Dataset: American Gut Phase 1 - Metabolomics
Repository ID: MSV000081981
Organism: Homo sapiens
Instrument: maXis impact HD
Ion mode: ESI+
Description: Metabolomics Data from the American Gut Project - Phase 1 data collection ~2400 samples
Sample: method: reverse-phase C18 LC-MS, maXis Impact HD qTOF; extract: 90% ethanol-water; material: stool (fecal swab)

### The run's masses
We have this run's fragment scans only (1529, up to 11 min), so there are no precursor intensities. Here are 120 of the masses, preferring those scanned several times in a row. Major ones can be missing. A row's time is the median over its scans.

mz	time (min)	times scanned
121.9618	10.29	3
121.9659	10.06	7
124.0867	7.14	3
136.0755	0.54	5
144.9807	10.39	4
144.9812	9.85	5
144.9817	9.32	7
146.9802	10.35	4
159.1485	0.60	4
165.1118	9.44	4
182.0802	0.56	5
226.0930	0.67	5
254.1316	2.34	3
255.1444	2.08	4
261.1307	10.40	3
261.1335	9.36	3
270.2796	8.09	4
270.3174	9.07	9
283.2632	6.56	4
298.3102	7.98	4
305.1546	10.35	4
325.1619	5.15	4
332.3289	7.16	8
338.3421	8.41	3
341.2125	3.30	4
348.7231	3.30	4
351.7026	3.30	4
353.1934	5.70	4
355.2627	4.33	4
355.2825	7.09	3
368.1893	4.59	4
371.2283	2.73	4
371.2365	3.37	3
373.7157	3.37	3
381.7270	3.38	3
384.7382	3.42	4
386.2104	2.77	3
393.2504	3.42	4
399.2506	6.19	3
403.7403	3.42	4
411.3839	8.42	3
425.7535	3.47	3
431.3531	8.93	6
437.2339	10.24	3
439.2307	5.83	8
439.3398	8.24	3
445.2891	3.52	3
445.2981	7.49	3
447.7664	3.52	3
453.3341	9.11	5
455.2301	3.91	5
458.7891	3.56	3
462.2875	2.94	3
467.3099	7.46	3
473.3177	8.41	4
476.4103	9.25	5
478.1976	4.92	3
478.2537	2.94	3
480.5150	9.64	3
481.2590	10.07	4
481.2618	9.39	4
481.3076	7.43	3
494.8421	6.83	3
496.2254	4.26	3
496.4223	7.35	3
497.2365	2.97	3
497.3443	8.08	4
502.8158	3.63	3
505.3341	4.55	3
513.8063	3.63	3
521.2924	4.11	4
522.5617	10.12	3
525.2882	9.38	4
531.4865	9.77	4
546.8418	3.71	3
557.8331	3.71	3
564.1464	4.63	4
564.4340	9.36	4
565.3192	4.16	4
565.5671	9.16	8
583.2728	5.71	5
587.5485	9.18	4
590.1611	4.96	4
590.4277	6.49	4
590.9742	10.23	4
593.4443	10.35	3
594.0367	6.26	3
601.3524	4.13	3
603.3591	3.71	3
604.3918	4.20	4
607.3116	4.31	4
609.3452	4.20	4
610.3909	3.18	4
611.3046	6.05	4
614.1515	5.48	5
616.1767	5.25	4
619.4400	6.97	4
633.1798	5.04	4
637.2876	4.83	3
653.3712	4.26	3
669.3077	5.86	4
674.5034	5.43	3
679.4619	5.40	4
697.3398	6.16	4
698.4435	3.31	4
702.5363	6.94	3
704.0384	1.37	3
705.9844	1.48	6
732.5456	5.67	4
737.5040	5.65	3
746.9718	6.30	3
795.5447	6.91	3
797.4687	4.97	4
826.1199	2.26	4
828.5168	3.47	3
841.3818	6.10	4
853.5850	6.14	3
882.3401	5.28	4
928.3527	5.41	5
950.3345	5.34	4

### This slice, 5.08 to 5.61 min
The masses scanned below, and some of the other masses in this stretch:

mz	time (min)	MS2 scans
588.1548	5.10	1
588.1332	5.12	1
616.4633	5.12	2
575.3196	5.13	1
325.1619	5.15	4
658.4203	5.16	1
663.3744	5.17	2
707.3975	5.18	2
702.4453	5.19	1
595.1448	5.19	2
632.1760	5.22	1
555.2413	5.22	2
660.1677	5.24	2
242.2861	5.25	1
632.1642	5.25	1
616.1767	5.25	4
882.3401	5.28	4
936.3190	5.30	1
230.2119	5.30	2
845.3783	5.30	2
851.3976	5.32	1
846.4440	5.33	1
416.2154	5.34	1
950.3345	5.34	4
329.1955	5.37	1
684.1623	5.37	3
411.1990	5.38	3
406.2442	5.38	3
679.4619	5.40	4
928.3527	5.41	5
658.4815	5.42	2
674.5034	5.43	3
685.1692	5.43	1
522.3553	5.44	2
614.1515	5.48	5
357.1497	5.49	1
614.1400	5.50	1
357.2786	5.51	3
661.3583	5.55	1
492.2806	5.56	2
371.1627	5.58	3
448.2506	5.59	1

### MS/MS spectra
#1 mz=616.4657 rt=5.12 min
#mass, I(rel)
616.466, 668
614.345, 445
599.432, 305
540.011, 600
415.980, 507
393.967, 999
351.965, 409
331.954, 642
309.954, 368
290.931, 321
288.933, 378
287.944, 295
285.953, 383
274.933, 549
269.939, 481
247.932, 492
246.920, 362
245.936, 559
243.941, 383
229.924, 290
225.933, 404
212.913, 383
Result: Best ion formula, uncertain: C30H66NO11+. This scan alone may not settle the call. Some main peaks are unassigned, so the spectrum may be mixed.

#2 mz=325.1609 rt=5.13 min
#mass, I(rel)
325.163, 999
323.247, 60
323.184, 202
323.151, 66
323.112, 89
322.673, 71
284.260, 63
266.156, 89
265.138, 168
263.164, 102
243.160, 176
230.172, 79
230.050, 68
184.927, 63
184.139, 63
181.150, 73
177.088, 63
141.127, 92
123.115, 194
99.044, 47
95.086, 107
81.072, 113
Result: Best ion formula, uncertain: C15H26NaO6+. This scan alone may not settle the call.

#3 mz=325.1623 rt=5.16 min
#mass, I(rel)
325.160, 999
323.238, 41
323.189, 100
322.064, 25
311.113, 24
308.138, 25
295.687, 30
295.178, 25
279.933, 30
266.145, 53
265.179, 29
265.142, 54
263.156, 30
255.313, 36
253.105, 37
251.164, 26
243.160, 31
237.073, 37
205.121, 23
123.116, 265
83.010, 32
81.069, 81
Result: Best ion formula, uncertain: C15H26NaO6+. (p = 0.57).
Assigned peaks:
  81.069 = C6H9+
  83.010 = C2H4NaO2+
  123.116 = C9H15+
  205.121 = C13H17O2+
  237.073 = C10H14NaO5+
  251.164 = C15H23O3+
  265.142 = C15H21O4+
  325.160 = C15H26NaO6+ precursor

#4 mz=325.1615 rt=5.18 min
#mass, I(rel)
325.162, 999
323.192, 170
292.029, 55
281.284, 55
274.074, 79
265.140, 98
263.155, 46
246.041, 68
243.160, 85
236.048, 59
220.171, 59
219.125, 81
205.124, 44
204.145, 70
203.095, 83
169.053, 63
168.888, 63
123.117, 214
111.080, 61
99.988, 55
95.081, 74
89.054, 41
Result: Best ion formula, uncertain: C15H26NaO6+.

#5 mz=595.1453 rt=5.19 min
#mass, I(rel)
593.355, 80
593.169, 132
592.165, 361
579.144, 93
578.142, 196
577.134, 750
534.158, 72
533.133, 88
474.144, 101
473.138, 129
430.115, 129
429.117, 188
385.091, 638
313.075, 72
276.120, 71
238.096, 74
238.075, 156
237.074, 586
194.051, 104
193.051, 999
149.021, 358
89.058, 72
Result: The ion is C30H27O13+. This scan alone may not settle the call.

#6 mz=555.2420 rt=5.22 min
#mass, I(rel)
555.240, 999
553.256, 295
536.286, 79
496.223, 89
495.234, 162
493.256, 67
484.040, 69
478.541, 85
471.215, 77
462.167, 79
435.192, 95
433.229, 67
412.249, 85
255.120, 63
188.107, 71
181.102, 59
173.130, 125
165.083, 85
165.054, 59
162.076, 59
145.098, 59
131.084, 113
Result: Best ion formula, uncertain: C25H40NaO12+. This scan alone may not settle the call.

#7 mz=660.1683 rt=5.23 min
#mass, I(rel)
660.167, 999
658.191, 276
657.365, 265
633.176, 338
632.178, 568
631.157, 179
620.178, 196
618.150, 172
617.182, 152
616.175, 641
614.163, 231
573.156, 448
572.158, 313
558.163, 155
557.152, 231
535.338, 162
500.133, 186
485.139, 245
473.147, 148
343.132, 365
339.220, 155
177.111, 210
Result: Neutral losses: CO2 to 616.175, CH2O2 to 614.163.

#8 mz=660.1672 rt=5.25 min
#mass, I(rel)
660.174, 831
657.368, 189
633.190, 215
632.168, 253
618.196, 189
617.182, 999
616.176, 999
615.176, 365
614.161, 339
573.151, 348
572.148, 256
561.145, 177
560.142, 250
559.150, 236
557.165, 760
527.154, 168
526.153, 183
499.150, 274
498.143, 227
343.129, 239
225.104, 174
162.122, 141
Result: Neutral losses: CO to 632.168, CO2 to 616.176, CH2O2 to 614.161. Fragments with one fitting formula: 162.122 C6H16N3O2+.

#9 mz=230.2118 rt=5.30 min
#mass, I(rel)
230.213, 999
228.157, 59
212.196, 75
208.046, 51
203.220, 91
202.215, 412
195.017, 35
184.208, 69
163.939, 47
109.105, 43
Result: Tentative formulas, best first: C13H28NO2+, score 0.15.

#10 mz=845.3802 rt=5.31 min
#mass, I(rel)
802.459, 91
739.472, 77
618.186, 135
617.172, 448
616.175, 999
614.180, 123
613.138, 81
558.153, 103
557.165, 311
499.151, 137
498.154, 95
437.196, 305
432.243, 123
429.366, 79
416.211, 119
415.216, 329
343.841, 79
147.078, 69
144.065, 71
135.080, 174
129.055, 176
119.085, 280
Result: Fragments with one fitting formula: 144.065 C6H10NO3+, 129.055 C6H9O3+, 119.085 C9H11+.

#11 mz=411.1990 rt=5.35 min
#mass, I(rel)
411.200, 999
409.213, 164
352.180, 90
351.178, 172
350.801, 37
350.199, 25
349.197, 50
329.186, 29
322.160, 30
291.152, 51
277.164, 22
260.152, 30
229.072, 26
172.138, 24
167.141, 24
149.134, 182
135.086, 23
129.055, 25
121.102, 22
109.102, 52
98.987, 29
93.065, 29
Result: Best ion formula, uncertain: C19H32NaO8+.

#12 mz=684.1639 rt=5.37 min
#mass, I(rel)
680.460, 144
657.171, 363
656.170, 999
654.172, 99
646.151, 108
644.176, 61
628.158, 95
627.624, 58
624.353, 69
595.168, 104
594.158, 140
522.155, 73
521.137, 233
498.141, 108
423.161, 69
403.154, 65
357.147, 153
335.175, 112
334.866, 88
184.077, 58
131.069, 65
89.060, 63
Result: Neutral losses: CO to 656.170. Fragments with one fitting formula: 89.060 C4H9O2+.

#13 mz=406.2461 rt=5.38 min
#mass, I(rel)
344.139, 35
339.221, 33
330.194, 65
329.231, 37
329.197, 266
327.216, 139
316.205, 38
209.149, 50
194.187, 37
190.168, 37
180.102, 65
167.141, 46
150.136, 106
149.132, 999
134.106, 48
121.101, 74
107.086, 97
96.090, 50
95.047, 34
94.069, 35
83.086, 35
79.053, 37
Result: Likely formula C19H32O8 ([M+NH4]+, ion C19H36NO8+). (p = 0.94).
Assigned peaks:
  107.086 = C8H11+
  121.101 = C9H13+
  149.132 = C11H17+
  180.102 = C10H14NO2+
  327.216 = C18H31O5+
  329.197 = C17H29O6+

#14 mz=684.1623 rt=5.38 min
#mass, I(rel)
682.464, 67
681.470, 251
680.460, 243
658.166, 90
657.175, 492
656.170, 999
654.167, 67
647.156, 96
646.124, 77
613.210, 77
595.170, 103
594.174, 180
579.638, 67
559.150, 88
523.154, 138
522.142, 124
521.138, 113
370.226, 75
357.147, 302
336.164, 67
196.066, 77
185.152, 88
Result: Unassigned.

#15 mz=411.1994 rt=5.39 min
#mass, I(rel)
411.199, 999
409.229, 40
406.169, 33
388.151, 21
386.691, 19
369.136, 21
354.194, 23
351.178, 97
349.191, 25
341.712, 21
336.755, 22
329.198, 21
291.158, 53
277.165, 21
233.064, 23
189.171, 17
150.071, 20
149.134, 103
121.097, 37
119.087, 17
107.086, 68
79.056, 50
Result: Elutes with scan 13, and together they fit one molecule, C19H32O8, as [M+NH4]+ there and [M+Na]+ here. That would make the ion C19H32NaO8+.

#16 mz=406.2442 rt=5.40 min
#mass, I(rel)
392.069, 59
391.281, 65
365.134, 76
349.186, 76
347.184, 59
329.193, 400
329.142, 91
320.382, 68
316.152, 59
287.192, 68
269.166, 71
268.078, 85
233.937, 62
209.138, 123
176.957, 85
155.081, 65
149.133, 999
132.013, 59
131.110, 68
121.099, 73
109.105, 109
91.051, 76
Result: Best ion formula, uncertain: C19H36NO8+. (p = 0.59).
Assigned peaks:
  149.133 = C11H17+
  209.138 = C9H21O5+
  329.193 = C17H29O6+
  349.186 = C16H29O8+
Possible structures for C19H32O8 [M+NH4]+ (probability):
  CC1=CC(=O)CC(C)(C)C1C(O)CC(C)OC1OC(CO)C(O)C(O)C1O 10%
  Rehmaionoside C, CC(=O)C=CC1(O)C(C)(C)CCCC1(C)OC1OC(CO)C(O)C(O)C1O 6%
  not listed 84%

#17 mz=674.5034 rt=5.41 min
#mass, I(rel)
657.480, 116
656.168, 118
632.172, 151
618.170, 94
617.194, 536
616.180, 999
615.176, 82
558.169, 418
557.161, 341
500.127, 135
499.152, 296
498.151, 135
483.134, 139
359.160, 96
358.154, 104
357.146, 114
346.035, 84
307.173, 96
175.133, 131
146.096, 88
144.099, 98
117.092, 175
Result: Best ion formula, uncertain: C33H72NO12+. This scan alone may not settle the call. Some main peaks are unassigned, so the spectrum may be mixed.

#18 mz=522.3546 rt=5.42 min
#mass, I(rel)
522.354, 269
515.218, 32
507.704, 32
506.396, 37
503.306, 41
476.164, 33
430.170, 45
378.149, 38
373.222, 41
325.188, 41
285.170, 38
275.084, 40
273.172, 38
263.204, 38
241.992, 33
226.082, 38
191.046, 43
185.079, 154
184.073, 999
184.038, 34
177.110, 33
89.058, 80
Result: The ion is C26H53NO7P+. (p = 0.96). Likely class: Glycerophospholipids.
Assigned peaks:
  184.073 = C5H15NO4P+
  191.046 = C7H12O4P+
  522.354 = C26H53NO7P+ precursor

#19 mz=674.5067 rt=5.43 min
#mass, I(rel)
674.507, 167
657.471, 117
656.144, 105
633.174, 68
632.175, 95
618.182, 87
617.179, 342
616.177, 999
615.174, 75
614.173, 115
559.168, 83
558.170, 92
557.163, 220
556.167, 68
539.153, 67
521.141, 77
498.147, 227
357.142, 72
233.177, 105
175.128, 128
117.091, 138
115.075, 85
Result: Best ion formula, uncertain: C33H72NO12+. This scan alone may not settle the call. Some main peaks are unassigned, so the spectrum may be mixed.

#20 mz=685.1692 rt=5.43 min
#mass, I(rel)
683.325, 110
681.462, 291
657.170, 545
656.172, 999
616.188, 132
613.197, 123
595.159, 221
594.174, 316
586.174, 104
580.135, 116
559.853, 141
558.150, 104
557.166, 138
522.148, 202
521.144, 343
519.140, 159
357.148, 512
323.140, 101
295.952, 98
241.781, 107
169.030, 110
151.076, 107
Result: Neutral losses: CO to 657.170. Fragments with one fitting formula: 151.076 C9H11O2+.

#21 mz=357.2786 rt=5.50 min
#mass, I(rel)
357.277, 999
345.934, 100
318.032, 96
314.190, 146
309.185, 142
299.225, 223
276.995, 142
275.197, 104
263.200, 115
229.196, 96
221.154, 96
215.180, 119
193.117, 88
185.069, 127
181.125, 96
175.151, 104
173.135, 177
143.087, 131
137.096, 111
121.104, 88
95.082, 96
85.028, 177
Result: The ion is C24H37O2+. This scan alone may not settle the call.

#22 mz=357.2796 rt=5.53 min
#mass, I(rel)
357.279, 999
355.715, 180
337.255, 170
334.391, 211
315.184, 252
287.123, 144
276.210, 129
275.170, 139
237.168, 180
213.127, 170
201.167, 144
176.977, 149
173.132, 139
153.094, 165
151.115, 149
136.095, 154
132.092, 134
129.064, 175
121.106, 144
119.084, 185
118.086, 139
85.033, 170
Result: The ion is C24H37O2+. This scan alone may not settle the call.

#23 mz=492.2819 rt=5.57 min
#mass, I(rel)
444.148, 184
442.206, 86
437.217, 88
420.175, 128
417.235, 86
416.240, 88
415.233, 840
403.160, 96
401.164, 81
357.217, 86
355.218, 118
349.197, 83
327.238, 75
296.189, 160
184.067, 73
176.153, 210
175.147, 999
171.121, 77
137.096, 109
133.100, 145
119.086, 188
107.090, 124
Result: Likely formula C23H38O10 ([M+NH4]+, ion C23H42NO10+). This scan alone may not settle the call. (p = 0.86).
Assigned peaks:
  119.086 = C9H11+
  137.096 = C9H13O+
  175.147 = C13H19+
  415.233 = C21H35O8+

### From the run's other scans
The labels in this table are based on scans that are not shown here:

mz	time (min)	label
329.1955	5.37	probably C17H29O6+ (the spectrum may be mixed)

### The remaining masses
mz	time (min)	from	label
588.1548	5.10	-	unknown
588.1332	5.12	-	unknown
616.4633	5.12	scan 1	tentatively C30H66NO11+ (the spectrum may be mixed)
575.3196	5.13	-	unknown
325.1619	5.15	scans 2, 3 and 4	tentatively C15H26NaO6+
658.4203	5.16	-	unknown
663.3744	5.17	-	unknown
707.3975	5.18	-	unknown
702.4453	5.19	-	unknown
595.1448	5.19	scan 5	probably C30H27O13+
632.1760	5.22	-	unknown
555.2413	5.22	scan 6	tentatively C25H40NaO12+
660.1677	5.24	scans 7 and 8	unknown
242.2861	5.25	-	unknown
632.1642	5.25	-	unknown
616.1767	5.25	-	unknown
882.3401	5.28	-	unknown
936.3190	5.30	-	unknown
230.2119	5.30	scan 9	unknown
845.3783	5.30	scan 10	unknown
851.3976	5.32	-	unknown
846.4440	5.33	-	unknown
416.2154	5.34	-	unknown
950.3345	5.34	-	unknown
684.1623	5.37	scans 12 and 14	unknown
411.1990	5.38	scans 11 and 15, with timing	probably [M+Na]+ of the molecule that gives 406.2442 (C19H32O8)
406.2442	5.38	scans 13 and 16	probably C19H32O8 [M+NH4]+
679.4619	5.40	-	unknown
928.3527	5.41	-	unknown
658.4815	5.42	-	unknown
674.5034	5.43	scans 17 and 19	tentatively C33H72NO12+ (the spectrum may be mixed)
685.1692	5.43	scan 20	unknown
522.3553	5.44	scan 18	C26H53NO7P+
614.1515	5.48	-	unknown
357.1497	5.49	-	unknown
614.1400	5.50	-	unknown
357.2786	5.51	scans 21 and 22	probably C24H37O2+
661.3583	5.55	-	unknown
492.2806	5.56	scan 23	probably C23H38O10 [M+NH4]+
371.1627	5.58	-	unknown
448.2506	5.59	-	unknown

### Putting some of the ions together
- At 5.38 min, 2 masses probably come from one molecule, C19H32O8: 406.2442 [M+NH4]+ and 411.1990 [M+Na]+.